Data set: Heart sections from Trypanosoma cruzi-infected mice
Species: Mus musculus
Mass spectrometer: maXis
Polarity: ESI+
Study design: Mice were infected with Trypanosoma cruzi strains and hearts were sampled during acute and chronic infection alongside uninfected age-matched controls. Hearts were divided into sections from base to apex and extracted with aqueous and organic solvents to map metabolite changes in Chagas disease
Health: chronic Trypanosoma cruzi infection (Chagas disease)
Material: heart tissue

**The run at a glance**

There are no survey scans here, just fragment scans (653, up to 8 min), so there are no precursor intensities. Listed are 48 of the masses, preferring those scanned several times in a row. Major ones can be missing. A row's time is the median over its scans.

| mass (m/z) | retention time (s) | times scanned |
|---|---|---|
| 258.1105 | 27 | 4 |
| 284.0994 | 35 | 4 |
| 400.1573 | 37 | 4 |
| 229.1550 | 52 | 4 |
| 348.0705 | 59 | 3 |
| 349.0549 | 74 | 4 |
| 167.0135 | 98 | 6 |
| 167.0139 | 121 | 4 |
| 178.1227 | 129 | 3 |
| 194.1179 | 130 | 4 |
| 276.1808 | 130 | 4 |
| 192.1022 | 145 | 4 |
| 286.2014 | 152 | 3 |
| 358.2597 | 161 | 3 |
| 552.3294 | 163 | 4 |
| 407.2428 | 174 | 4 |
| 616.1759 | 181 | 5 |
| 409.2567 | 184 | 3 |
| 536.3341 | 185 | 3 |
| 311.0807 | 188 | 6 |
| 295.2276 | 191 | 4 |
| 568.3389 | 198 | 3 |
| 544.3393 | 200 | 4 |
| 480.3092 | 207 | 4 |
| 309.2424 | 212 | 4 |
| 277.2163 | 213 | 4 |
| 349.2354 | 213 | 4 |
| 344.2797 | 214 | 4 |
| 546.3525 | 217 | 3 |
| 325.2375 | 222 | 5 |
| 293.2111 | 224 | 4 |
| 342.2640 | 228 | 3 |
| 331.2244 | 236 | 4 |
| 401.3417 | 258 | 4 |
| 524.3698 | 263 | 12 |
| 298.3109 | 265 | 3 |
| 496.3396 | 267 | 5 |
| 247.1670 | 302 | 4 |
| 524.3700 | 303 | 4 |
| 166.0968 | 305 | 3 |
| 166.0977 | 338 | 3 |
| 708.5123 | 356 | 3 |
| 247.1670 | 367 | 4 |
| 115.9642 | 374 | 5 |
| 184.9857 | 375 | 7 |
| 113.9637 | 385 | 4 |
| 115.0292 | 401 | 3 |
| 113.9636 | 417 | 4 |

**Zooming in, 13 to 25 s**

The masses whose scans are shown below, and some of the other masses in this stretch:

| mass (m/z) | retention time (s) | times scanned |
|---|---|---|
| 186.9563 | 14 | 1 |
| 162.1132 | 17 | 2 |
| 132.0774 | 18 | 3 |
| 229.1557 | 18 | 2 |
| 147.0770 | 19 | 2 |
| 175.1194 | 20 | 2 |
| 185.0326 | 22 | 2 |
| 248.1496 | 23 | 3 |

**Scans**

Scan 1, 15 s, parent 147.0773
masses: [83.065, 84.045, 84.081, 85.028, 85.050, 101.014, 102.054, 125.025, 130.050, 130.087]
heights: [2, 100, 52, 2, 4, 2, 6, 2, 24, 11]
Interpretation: [M+H]+ of C5H10N2O3. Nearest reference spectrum Glutamine, N=C(O)CCC(N)C(=O)O; the fit is partial, so an isomer is as likely.
Peak assignments:
  m/z 84.045 C4H6NO+ (CH5NO2 lost)
  m/z 85.028 C4H5O2+ (CH6N2O lost)
  m/z 102.054 C4H8NO2+ (CH3NO lost)
  m/z 130.050 C5H8NO3+ (NH3 lost)

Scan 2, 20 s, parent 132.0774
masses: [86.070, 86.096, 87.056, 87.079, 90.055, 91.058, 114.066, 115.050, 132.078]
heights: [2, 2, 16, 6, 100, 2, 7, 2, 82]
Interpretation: [M+H]+ of C4H9N3O2; best candidate, uncertain: Creatine, CN(CC(=O)O)C(=N)N. This scan alone may not settle the call. (p = 0.61).
Peak assignments:
  m/z 87.056 C3H7N2O+ (CH3NO lost)
  m/z 90.055 C3H8NO2+ (CH2N2 lost)
  m/z 114.066 C4H8N3O+ (H2O lost)
  m/z 132.078 C4H10N3O2+ precursor
Candidates for C4H9N3O2 [M+H]+, with the chance of each:
  Creatine, CN(CC(=O)O)C(=N)N, p=61%
  something else, p=39%

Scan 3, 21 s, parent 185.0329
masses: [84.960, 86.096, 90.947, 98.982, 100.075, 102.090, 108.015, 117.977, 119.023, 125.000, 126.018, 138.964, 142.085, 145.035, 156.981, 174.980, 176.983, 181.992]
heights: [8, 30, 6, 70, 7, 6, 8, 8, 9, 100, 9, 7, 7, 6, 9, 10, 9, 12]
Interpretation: Elutes with scan 1, and the two masses fit one molecule, C5H10N2O3, as [M+H]+ there and [M+K]+ here. That would make the ion C5H10KN2O3+.

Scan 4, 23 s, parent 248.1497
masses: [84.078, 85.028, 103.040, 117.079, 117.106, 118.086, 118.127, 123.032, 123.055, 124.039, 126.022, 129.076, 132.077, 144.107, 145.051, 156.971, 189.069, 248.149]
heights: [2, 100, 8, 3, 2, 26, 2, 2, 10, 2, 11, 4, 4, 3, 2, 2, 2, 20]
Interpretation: Tentatively the lipid CAR 4:0;O (C11H21NO5, [M+H]+). (p = 0.56).
Peak assignments:
  m/z 85.028 C4H5O2+ (C7H17NO3 lost)
  m/z 103.040 C4H7O3+ (C7H15NO2 lost)
  m/z 118.086 C5H12NO2+ (C6H10O3 lost)
  m/z 248.149 C11H22NO5+ precursor

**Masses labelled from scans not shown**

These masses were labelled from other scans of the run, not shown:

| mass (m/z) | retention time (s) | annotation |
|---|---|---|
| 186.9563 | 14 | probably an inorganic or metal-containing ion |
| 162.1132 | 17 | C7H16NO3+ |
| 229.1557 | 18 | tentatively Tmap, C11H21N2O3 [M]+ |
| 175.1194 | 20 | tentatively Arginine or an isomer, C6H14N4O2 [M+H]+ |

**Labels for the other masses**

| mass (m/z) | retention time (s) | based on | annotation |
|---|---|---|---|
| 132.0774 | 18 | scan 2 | tentatively Creatine, C4H9N3O2 [M+H]+ |
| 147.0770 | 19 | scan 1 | tentatively Glutamine or an isomer, C5H10N2O3 [M+H]+ |
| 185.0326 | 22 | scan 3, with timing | probably [M+K]+ of the molecule that gives 147.0770 (tentatively Glutamine or an isomer) |
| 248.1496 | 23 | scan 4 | tentatively CAR 4:0;O, C11H21NO5 [M+H]+ |

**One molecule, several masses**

- At 19 s, 2 masses probably come from one molecule, tentatively Glutamine or an isomer (C5H10N2O3): 147.0770 [M+H]+ and 185.0326 [M+K]+.